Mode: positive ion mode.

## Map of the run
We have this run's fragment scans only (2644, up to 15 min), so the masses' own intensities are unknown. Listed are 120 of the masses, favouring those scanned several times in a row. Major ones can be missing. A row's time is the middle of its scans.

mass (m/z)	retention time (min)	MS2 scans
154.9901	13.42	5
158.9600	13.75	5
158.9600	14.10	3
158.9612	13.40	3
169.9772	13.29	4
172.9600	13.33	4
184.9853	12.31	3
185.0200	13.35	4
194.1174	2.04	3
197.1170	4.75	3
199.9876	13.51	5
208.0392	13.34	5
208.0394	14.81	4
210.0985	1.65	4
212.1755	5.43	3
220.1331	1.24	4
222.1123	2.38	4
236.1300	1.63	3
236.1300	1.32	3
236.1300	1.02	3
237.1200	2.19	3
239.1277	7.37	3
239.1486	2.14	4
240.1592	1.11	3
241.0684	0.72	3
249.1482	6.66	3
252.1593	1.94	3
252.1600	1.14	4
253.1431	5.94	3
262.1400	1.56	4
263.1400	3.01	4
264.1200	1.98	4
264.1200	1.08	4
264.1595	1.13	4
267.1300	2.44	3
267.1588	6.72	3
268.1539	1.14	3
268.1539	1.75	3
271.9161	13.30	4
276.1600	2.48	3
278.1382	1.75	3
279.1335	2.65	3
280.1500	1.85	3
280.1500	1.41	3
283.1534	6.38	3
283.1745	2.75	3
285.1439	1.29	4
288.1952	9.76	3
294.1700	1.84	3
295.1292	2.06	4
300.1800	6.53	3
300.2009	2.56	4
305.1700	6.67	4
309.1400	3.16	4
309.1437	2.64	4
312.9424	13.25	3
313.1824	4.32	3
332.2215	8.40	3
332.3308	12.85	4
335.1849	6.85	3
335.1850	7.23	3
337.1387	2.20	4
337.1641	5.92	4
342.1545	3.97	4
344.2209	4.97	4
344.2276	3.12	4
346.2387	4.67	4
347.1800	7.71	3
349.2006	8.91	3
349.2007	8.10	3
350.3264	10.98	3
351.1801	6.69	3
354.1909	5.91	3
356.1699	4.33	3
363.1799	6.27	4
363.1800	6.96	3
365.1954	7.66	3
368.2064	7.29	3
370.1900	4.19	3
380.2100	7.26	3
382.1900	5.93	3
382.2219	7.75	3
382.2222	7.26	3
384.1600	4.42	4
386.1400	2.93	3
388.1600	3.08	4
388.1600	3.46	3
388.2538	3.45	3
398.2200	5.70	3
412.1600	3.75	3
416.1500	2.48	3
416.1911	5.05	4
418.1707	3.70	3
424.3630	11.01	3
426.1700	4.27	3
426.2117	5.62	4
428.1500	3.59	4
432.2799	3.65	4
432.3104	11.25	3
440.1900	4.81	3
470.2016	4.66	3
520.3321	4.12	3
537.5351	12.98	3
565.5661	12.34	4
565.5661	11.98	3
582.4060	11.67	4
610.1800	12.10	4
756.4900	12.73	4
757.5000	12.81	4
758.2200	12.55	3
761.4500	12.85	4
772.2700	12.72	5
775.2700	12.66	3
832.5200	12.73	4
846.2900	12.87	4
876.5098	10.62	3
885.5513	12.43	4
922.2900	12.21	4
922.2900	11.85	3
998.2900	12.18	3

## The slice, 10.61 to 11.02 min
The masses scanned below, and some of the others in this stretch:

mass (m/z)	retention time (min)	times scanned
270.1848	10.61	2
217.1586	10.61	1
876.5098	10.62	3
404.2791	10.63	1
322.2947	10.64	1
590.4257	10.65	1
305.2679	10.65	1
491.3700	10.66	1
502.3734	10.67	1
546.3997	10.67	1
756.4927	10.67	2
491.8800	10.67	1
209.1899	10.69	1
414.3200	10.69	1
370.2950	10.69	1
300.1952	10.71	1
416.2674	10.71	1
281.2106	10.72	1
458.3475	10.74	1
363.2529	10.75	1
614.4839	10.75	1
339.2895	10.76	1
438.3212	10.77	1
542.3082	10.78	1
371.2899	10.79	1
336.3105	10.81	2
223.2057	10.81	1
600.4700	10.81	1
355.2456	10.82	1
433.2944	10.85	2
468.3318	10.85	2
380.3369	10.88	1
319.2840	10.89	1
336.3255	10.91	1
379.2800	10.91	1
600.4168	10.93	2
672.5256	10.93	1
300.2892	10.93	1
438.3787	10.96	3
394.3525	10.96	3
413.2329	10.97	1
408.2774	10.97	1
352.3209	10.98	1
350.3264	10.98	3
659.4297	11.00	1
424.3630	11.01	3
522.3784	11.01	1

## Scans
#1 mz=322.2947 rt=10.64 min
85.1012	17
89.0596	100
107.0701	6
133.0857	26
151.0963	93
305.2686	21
Tentatively 2-[2-(2-undecoxyethoxy)ethoxy]ethanol, CCCCCCCCCCCOCCOCCOCCO or a related isomer (C17H36O4, [M+NH4]+). (p = 0.69). Likely class: Organooxygen compounds.
Assigned peaks:
  305.2686 C17H37O4+ loss of NH3
  151.0963 C6H15O4+
  107.0701 C4H11O3+
  85.1012 C6H13+

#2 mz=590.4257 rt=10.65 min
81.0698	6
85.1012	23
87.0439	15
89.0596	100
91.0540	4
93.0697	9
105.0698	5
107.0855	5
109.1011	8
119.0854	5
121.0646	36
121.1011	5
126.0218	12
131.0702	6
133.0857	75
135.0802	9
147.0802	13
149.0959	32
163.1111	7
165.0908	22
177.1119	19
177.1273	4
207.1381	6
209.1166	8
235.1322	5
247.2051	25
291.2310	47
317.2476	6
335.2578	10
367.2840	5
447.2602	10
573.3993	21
Tentatively CCCCCCCCCc1ccc(OCCOCCOCCOCCOCCOCCOCCOCCO)cc1 or a related isomer (C31H56O9, [M+NH4]+). (p = 0.52). Likely class: Phenol ethers.
Assigned peaks:
  573.3993 C31H57O9+ loss of NH3
  367.2840 C22H39O4+
  317.2476 C21H33O2+
  291.2310 C19H31O2+
  247.2051 C17H27O+
  235.1322 C14H19O3+
  209.1166 C12H17O3+
  207.1381 C13H19O2+
  177.1273 C12H17O+
  165.0908 C10H13O2+
  163.1111 C11H15O+
  149.0959 C10H13O+
  147.0802 C10H11O+
  135.0802 C9H11O+
  131.0702 C6H11O3+
  121.0646 C8H9O+
  119.0854 C9H11+
  109.1011 C8H13+
  107.0855 C8H11+
  105.0698 C8H9+
  93.0697 C7H9+
  91.0540 C7H7+
  87.0439 C4H7O2+
  85.1012 C6H13+
  81.0698 C6H9+
Ranked candidates for C31H56O9 [M+NH4]+:
  0.30 CCCCCCCCCc1ccc(OCCOCCOCCOCCOCCOCCOCCOCCO)cc1
  0.20 CCCCCCC(C)(C)c1ccc(OCCOCCOCCOCCOCCOCCOCCOCCO)cc1
  0.50 not listed

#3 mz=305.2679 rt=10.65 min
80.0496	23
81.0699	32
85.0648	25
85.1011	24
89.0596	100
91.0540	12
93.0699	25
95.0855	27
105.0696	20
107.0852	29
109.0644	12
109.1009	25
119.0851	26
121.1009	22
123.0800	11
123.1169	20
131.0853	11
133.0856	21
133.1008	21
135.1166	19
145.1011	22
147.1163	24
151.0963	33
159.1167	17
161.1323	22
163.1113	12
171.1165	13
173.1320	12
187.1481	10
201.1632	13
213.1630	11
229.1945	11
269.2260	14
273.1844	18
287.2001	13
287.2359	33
Elutes with scan 1, and together they fit one molecule, C17H36O4, as [M+NH4]+ there and [M+H]+ here. Tentatively 2-[2-(2-undecoxyethoxy)ethoxy]ethanol, CCCCCCCCCCCOCCOCCOCCO or a related isomer (C17H36O4, [M+H]+). (p = 0.53). Likely class: Organooxygen compounds. This scan alone may not settle the call.
Assigned peaks:
  161.1323 C12H17+
  151.0963 C6H15O4+
  147.1163 C11H15+
  135.1166 C10H15+
  123.1169 C9H15+
  123.0800 C8H11O+
  119.0851 C9H11+
  109.1009 C8H13+
  109.0644 C7H9O+
  107.0852 C8H11+
  105.0696 C8H9+
  95.0855 C7H11+
  93.0699 C7H9+
  91.0540 C7H7+
  85.1011 C6H13+
  85.0648 C5H9O+
  81.0699 C6H9+

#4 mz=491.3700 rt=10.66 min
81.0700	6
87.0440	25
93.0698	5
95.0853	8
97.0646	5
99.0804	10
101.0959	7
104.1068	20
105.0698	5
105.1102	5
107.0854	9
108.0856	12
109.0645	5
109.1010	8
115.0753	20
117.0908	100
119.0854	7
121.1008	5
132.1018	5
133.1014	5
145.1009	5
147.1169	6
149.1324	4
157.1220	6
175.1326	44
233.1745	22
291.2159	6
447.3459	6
By mass alone: 157.1220 C9H17O2+, 147.1169 C11H15+, 132.1018 C6H14NO2+, 119.0854 C9H11+, 117.0908 C6H13O2+, 115.0753 C6H11O2+, 109.1010 C8H13+, 107.0854 C8H11+, 105.0698 C8H9+, 104.1068 C5H14NO+, 101.0959 C6H13O+, 99.0804 C6H11O+, 97.0646 C6H9O+, 95.0853 C7H11+, 87.0440 C4H7O2+, 81.0700 C6H9+.

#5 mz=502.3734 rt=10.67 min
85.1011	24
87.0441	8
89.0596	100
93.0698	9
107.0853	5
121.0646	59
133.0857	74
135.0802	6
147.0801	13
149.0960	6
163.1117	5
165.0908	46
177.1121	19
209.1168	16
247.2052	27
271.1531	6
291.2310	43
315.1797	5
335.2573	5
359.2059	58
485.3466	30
C27H52NO7+; most likely C27H48O7 as [M+NH4]+. No structure assigned. (p = 1.00). Likely class: Benzene and substituted derivatives.
Assigned peaks:
  485.3466 C27H49O7+ loss of NH3
  359.2059 C18H31O7+
  315.1797 C16H27O6+
  271.1531 C14H23O5+
  247.2052 C17H27O+
  209.1168 C12H17O3+
  165.0908 C10H13O2+
  163.1117 C11H15O+
  149.0960 C10H13O+
  147.0801 C10H11O+
  135.0802 C9H11O+
  121.0646 C8H9O+
  107.0853 C8H11+
  93.0698 C7H9+
  87.0441 C4H7O2+
  85.1011 C6H13+
Ranked candidates for C27H48O7 [M+NH4]+:
  0.21 CCCCCCC(C)(C)c1ccc(OCCOCCOCCOCCOCCOCCO)cc1
  0.14 CCCCCCCCCc1ccc(OCCOCCOCCOCCOCCOCCO)cc1
  0.65 not listed

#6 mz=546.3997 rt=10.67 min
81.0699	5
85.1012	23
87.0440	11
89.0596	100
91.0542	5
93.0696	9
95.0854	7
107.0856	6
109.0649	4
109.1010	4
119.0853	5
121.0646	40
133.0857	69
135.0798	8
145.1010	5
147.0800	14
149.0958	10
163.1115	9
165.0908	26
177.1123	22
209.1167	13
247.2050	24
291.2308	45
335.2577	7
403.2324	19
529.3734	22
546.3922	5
Tentatively CCCCCCCCCc1ccc(OCCOCCOCCOCCOCCOCCOCCO)cc1 or a related isomer (C29H52O8, [M+NH4]+). (p = 0.52). Likely class: Benzene and substituted derivatives.
Assigned peaks:
  529.3734 C29H53O8+ loss of NH3
  403.2324 C20H35O8+
  291.2308 C19H31O2+
  247.2050 C17H27O+
  209.1167 C12H17O3+
  165.0908 C10H13O2+
  163.1115 C11H15O+
  149.0958 C10H13O+
  147.0800 C10H11O+
  135.0798 C9H11O+
  121.0646 C8H9O+
  119.0853 C9H11+
  109.1010 C8H13+
  109.0649 C7H9O+
  107.0856 C8H11+
  95.0854 C7H11+
  93.0696 C7H9+
  91.0542 C7H7+
  87.0440 C4H7O2+
  85.1012 C6H13+
  81.0699 C6H9+
Ranked candidates for C29H52O8 [M+NH4]+:
  0.22 CCCCCCCCCc1ccc(OCCOCCOCCOCCOCCOCCOCCO)cc1
  0.18 CCCCCCC(C)(C)c1ccc(OCCOCCOCCOCCOCCOCCOCCO)cc1
  0.60 not listed

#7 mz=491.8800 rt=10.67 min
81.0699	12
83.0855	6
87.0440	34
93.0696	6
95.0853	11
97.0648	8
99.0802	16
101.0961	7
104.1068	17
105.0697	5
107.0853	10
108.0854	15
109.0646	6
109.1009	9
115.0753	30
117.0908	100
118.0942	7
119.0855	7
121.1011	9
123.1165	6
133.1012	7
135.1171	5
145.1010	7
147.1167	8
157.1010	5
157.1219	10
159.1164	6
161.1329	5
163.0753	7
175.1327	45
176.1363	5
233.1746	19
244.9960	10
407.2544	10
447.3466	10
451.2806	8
By mass alone: 159.1164 C12H15+, 157.1219 C9H17O2+, 157.1010 C12H13+, 147.1167 C11H15+, 135.1171 C10H15+, 123.1165 C9H15+, 119.0855 C9H11+, 117.0908 C6H13O2+, 115.0753 C6H11O2+, 109.1009 C8H13+, 109.0646 C7H9O+, 107.0853 C8H11+, 105.0697 C8H9+, 104.1068 C5H14NO+, 101.0961 C6H13O+, 99.0802 C6H11O+, 97.0648 C6H9O+, 95.0853 C7H11+, 93.0696 C7H9+, 87.0440 C4H7O2+, 83.0855 C6H11+, 81.0699 C6H9+.

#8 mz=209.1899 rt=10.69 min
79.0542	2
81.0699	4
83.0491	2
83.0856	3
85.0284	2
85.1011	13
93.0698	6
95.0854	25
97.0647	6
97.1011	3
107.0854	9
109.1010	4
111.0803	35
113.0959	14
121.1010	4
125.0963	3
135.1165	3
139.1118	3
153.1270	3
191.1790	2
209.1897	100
Ion formula C14H25O+; adduct and structure open. (p = 1.00).
Assigned peaks:
  209.1897 C14H25O+ precursor
  191.1790 C14H23+ loss of H2O
  153.1270 C10H17O+ loss of C4H8
  139.1118 C9H15O+ loss of C5H10
  135.1165 C10H15+ loss of C4H10O
  125.0963 C8H13O+ loss of C6H12
  113.0959 C7H13O+ loss of C7H12
  111.0803 C7H11O+ loss of C7H14
  109.1010 C8H13+
  107.0854 C8H11+
  97.1011 C7H13+
  97.0647 C6H9O+
  95.0854 C7H11+
  93.0698 C7H9+
  85.1011 C6H13+
  83.0856 C6H11+
  83.0491 C5H7O+
  81.0699 C6H9+
  79.0542 C6H7+

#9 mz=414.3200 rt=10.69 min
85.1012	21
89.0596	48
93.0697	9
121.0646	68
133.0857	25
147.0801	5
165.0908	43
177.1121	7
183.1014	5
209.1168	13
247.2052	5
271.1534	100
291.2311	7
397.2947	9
C23H44NO5+; most likely C23H40O5 as [M+NH4]+. No structure assigned. (p = 1.00).
Assigned peaks:
  397.2947 C23H41O5+ loss of NH3
  271.1534 C14H23O5+
  209.1168 C12H17O3+
  183.1014 C10H15O3+
  165.0908 C10H13O2+
  147.0801 C10H11O+
  121.0646 C8H9O+
  93.0697 C7H9+
  85.1012 C6H13+

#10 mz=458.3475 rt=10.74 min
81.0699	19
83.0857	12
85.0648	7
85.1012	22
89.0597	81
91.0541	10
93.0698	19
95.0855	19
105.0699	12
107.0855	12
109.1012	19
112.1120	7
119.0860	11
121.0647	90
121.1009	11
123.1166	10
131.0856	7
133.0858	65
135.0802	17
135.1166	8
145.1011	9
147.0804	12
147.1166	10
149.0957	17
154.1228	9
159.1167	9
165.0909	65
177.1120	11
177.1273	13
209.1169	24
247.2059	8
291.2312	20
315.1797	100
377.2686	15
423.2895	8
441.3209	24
Ion formula C25H48NO6+; adduct and structure open. (p = 1.00).
Assigned peaks:
  441.3209 C25H45O6+ loss of NH3
  377.2686 C23H37O4+
  315.1797 C16H27O6+
  247.2059 C17H27O+
  209.1169 C12H17O3+
  177.1273 C12H17O+
  165.0909 C10H13O2+
  159.1167 C12H15+
  154.1228 C9H16NO+
  149.0957 C10H13O+
  147.1166 C11H15+
  147.0804 C10H11O+
  135.1166 C10H15+
  135.0802 C9H11O+
  131.0856 C10H11+
  123.1166 C9H15+
  121.0647 C8H9O+
  119.0860 C9H11+
  109.1012 C8H13+
  107.0855 C8H11+
  105.0699 C8H9+
  95.0855 C7H11+
  93.0698 C7H9+
  91.0541 C7H7+
  85.1012 C6H13+
  85.0648 C5H9O+
  83.0857 C6H11+
  81.0699 C6H9+

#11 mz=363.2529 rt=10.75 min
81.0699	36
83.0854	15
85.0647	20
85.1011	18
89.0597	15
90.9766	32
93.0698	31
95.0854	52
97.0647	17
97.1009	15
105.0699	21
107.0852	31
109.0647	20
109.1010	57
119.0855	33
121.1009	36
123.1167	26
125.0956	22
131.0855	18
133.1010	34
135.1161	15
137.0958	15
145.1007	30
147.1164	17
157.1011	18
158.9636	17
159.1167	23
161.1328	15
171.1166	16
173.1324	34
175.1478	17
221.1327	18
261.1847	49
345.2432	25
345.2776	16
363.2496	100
Ion formula C22H35O4+; adduct and structure open. (p = 1.00).
Assigned peaks:
  363.2496 C22H35O4+ precursor
  345.2432 C22H33O3+ loss of H2O
  261.1847 C17H25O2+
  175.1478 C13H19+
  173.1324 C13H17+
  171.1166 C13H15+
  161.1328 C12H17+
  159.1167 C12H15+
  157.1011 C12H13+
  147.1164 C11H15+
  137.0958 C9H13O+
  135.1161 C10H15+
  131.0855 C10H11+
  125.0956 C8H13O+
  123.1167 C9H15+
  119.0855 C9H11+
  109.1010 C8H13+
  109.0647 C7H9O+
  107.0852 C8H11+
  105.0699 C8H9+
  97.1009 C7H13+
  97.0647 C6H9O+
  95.0854 C7H11+
  93.0698 C7H9+
  85.1011 C6H13+
  85.0647 C5H9O+
  83.0854 C6H11+
  81.0699 C6H9+

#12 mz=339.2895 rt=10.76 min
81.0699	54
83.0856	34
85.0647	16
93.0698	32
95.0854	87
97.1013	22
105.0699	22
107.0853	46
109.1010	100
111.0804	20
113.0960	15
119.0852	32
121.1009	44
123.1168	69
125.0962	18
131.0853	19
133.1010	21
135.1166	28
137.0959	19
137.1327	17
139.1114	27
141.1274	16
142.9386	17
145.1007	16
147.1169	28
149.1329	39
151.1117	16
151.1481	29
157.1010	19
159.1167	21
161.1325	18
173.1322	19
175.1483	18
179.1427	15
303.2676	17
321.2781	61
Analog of FA 20:2; mass difference +30.0106, +CH2O. Ion C21H39O3+, neutral C21H38O3. The scaffold is a hypothesis.
Assigned peaks:
  321.2781 C21H37O2+ loss of H2O
  303.2676 C21H35O+ loss of 2 H2O
  179.1427 C12H19O+
  175.1483 C13H19+
  161.1325 C12H17+
  151.1481 C11H19+
  151.1117 C10H15O+
  149.1329 C11H17+
  147.1169 C11H15+
  141.1274 C9H17O+
  139.1114 C9H15O+
  137.1327 C10H17+
  137.0959 C9H13O+
  135.1166 C10H15+
  125.0962 C8H13O+
  123.1168 C9H15+
  119.0852 C9H11+
  113.0960 C7H13O+
  111.0804 C7H11O+
  109.1010 C8H13+
  107.0853 C8H11+
  105.0699 C8H9+
  97.1013 C7H13+
  95.0854 C7H11+
  93.0698 C7H9+
  85.0647 C5H9O+
  83.0856 C6H11+
  81.0699 C6H9+

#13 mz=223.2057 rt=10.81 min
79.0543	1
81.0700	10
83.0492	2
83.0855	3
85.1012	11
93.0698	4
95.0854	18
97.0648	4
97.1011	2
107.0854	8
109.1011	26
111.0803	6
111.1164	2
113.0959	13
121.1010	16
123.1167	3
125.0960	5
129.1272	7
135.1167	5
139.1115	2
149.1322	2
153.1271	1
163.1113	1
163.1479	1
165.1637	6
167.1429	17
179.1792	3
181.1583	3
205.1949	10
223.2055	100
C15H27O+; most likely C15H26O as [M+H]+. No structure assigned. (p = 0.74).
Assigned peaks:
  223.2055 C15H27O+ precursor
  205.1949 C15H25+ loss of H2O
  181.1583 C12H21O+ loss of C3H6
  179.1792 C13H23+ loss of C2H4O
  167.1429 C11H19O+ loss of C4H8
  165.1637 C12H21+ loss of C3H6O
  163.1479 C12H19+ loss of C3H8O
  153.1271 C10H17O+ loss of C5H10
  149.1322 C11H17+ loss of C4H10O
  139.1115 C9H15O+ loss of C6H12
  135.1167 C10H15+ loss of C5H12O
  129.1272 C8H17O+ loss of C7H10
  125.0960 C8H13O+ loss of C7H14
  123.1167 C9H15+
  113.0959 C7H13O+
  111.1164 C8H15+
  111.0803 C7H11O+
  109.1011 C8H13+
  107.0854 C8H11+
  97.1011 C7H13+
  97.0648 C6H9O+
  95.0854 C7H11+
  93.0698 C7H9+
  85.1012 C6H13+
  83.0855 C6H11+
  83.0492 C5H7O+
  81.0700 C6H9+
  79.0543 C6H7+

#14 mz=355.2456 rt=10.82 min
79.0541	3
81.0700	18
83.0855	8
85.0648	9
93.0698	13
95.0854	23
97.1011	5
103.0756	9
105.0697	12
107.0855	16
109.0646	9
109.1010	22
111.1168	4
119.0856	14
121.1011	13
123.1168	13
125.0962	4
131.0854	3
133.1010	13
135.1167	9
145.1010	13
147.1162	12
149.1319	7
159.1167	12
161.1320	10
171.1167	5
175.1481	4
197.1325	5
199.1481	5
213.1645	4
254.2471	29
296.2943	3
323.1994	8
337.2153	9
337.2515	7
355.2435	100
By mass alone: 171.1167 C13H15+, 161.1320 C12H17+, 159.1167 C12H15+, 149.1319 C11H17+, 147.1162 C11H15+, 135.1167 C10H15+, 131.0854 C10H11+, 125.0962 C8H13O+, 123.1168 C9H15+, 119.0856 C9H11+, 111.1168 C8H15+, 109.1010 C8H13+, 109.0646 C7H9O+, 107.0855 C8H11+, 105.0697 C8H9+, 103.0756 C5H11O2+, 97.1011 C7H13+, 95.0854 C7H11+, 93.0698 C7H9+, 85.0648 C5H9O+, 83.0855 C6H11+, 81.0700 C6H9+, 79.0541 C6H7+.

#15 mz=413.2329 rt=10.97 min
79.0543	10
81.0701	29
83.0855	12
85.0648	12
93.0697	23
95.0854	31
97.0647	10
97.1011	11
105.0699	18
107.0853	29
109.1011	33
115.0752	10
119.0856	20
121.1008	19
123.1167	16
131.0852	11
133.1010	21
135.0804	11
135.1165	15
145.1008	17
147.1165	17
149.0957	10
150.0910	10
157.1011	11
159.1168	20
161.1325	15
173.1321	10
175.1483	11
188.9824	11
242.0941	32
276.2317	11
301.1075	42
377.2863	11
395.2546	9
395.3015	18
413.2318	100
Best ion formula, uncertain: C20H38NaO5S+. This scan alone may not settle the call. (p = 0.71).
Assigned peaks:
  413.2318 C20H38NaO5S+ precursor
  301.1075 C12H22NaO5S+
  188.9824 C4H6NaO5S+
  175.1483 C13H19+
  173.1321 C13H17+
  161.1325 C12H17+
  159.1168 C12H15+
  157.1011 C12H13+
  149.0957 C10H13O+
  147.1165 C11H15+
  135.1165 C10H15+
  135.0804 C9H11O+
  131.0852 C10H11+
  123.1167 C9H15+
  119.0856 C9H11+
  115.0752 C6H11O2+
  109.1011 C8H13+
  107.0853 C8H11+
  105.0699 C8H9+
  97.1011 C7H13+
  97.0647 C6H9O+
  95.0854 C7H11+
  93.0697 C7H9+
  85.0648 C5H9O+
  83.0855 C6H11+
  81.0701 C6H9+
  79.0543 C6H7+

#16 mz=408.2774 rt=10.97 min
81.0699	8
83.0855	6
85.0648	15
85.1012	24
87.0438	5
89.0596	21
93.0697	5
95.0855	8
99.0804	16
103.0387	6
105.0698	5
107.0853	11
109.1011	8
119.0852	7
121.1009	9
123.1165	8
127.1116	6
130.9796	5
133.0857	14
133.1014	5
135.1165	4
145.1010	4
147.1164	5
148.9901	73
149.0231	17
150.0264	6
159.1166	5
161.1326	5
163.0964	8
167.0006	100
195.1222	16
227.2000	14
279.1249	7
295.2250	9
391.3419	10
Best ion formula, uncertain: C20H42NO5S+. Another ion of the same compound would help confirm this. (p = 0.71).
Assigned peaks:
  279.1249 C12H23O5S+
  227.2000 C14H27O2+
  195.1222 C8H19O5+
  167.0006 C4H7O5S+
  163.0964 C7H15O4+
  161.1326 C12H17+
  159.1166 C12H15+
  148.9901 C4H5O4S+
  147.1164 C11H15+
  135.1165 C10H15+
  130.9796 C4H3O3S+
  127.1116 C8H15O+
  123.1165 C9H15+
  119.0852 C9H11+
  109.1011 C8H13+
  107.0853 C8H11+
  105.0698 C8H9+
  103.0387 C4H7O3+
  99.0804 C6H11O+
  95.0855 C7H11+
  93.0697 C7H9+
  87.0438 C4H7O2+
  85.1012 C6H13+
  85.0648 C5H9O+
  83.0855 C6H11+
  81.0699 C6H9+

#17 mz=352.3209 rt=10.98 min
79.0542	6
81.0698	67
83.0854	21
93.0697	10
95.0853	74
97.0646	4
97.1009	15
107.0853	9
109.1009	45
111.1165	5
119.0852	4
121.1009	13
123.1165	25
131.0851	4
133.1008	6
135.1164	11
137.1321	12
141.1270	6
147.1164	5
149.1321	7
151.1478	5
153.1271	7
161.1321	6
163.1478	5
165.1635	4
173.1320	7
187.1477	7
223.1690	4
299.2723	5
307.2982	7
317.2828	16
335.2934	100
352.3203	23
C22H42NO2+; most likely C22H38O2 as [M+NH4]+. No structure assigned. (p = 0.78).
Assigned peaks:
  352.3203 C22H42NO2+ precursor
  335.2934 C22H39O2+ loss of NH3
  317.2828 C22H37O+ loss of H2O + NH3
  307.2982 C21H39O+ loss of CH3NO
  299.2723 C22H35+ loss of 2 H2O + NH3
  223.1690 C14H23O2+
  187.1477 C14H19+
  173.1320 C13H17+
  165.1635 C12H21+
  163.1478 C12H19+
  161.1321 C12H17+
  153.1271 C10H17O+
  151.1478 C11H19+
  149.1321 C11H17+
  147.1164 C11H15+
  141.1270 C9H17O+
  137.1321 C10H17+
  135.1164 C10H15+
  131.0851 C10H11+
  123.1165 C9H15+
  119.0852 C9H11+
  111.1165 C8H15+
  109.1009 C8H13+
  107.0853 C8H11+
  97.1009 C7H13+
  97.0646 C6H9O+
  95.0853 C7H11+
  93.0697 C7H9+
  83.0854 C6H11+
  81.0698 C6H9+
  79.0542 C6H7+

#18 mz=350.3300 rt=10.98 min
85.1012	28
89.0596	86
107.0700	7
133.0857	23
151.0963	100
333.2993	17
By mass alone: 107.0700 C4H11O3+, 89.0596 C4H9O2+, 85.1012 C6H13+.

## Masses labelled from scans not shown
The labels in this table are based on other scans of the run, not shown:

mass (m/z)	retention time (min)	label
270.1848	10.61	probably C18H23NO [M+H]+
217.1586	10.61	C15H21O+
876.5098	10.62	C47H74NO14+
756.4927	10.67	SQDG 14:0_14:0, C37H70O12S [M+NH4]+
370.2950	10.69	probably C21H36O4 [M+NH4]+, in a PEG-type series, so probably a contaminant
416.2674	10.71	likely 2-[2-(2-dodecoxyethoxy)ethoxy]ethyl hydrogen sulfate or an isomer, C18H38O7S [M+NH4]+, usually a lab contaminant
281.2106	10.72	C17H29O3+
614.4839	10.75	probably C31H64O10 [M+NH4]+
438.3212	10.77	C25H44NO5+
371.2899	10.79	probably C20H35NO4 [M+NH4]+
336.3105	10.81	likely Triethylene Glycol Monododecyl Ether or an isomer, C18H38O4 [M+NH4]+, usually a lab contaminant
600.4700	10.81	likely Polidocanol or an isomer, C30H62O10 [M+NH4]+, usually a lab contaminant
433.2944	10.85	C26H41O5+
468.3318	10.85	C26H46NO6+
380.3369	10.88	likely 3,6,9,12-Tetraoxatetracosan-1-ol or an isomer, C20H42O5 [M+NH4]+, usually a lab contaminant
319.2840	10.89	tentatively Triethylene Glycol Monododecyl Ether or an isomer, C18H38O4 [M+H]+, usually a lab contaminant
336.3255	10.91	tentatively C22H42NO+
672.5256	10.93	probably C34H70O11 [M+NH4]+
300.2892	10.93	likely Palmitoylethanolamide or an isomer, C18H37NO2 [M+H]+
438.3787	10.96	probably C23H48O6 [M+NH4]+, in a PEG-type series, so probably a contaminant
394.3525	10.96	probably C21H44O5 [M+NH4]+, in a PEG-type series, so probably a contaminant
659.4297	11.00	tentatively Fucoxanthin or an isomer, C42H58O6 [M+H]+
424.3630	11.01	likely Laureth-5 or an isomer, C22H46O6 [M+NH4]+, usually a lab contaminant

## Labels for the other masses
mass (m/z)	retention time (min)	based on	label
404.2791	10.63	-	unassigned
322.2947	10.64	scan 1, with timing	probably [M+NH4]+ of the molecule that gives 305.2679 (tentatively 2-[2-(2-undecoxyethoxy)ethoxy]ethanol or an isomer), usually a lab contaminant
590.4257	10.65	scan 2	tentatively CCCCCCCCCc1ccc(OCCOCCOCCOCCOCCOCCOCCOCCO)cc1 or an isomer, C31H56O9 [M+NH4]+, usually a lab contaminant
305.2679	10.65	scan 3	tentatively 2-[2-(2-undecoxyethoxy)ethoxy]ethanol or an isomer, C17H36O4 [M+H]+, usually a lab contaminant
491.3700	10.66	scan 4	unassigned
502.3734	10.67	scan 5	probably C27H48O7 [M+NH4]+, in a PEG-type series, so probably a contaminant
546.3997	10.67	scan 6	tentatively CCCCCCCCCc1ccc(OCCOCCOCCOCCOCCOCCOCCO)cc1 or an isomer, C29H52O8 [M+NH4]+, usually a lab contaminant
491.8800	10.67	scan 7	unassigned
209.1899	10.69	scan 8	C14H25O+
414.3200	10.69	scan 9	probably C23H40O5 [M+NH4]+, in a PEG-type series, so probably a contaminant
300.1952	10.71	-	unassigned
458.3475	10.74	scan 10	C25H48NO6+, in a PEG-type series, so probably a contaminant
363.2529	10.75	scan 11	C22H35O4+
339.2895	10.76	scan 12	C21H39O3+
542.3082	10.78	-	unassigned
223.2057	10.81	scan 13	probably C15H26O [M+H]+
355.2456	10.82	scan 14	unassigned
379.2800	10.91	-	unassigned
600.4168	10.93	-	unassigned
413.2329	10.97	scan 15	tentatively C20H38NaO5S+
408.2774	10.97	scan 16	tentatively C20H42NO5S+
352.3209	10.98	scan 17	probably C22H38O2 [M+NH4]+
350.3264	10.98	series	probably a PEG-type polymer or detergent, in a series 44.026 Da apart in neutral mass
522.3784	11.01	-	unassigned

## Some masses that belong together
- At 10.65 min, 2 masses probably come from one molecule, tentatively 2-[2-(2-undecoxyethoxy)ethoxy]ethanol or an isomer (C17H36O4), usually a lab contaminant: 305.2679 [M+H]+ and 322.2947 [M+NH4]+.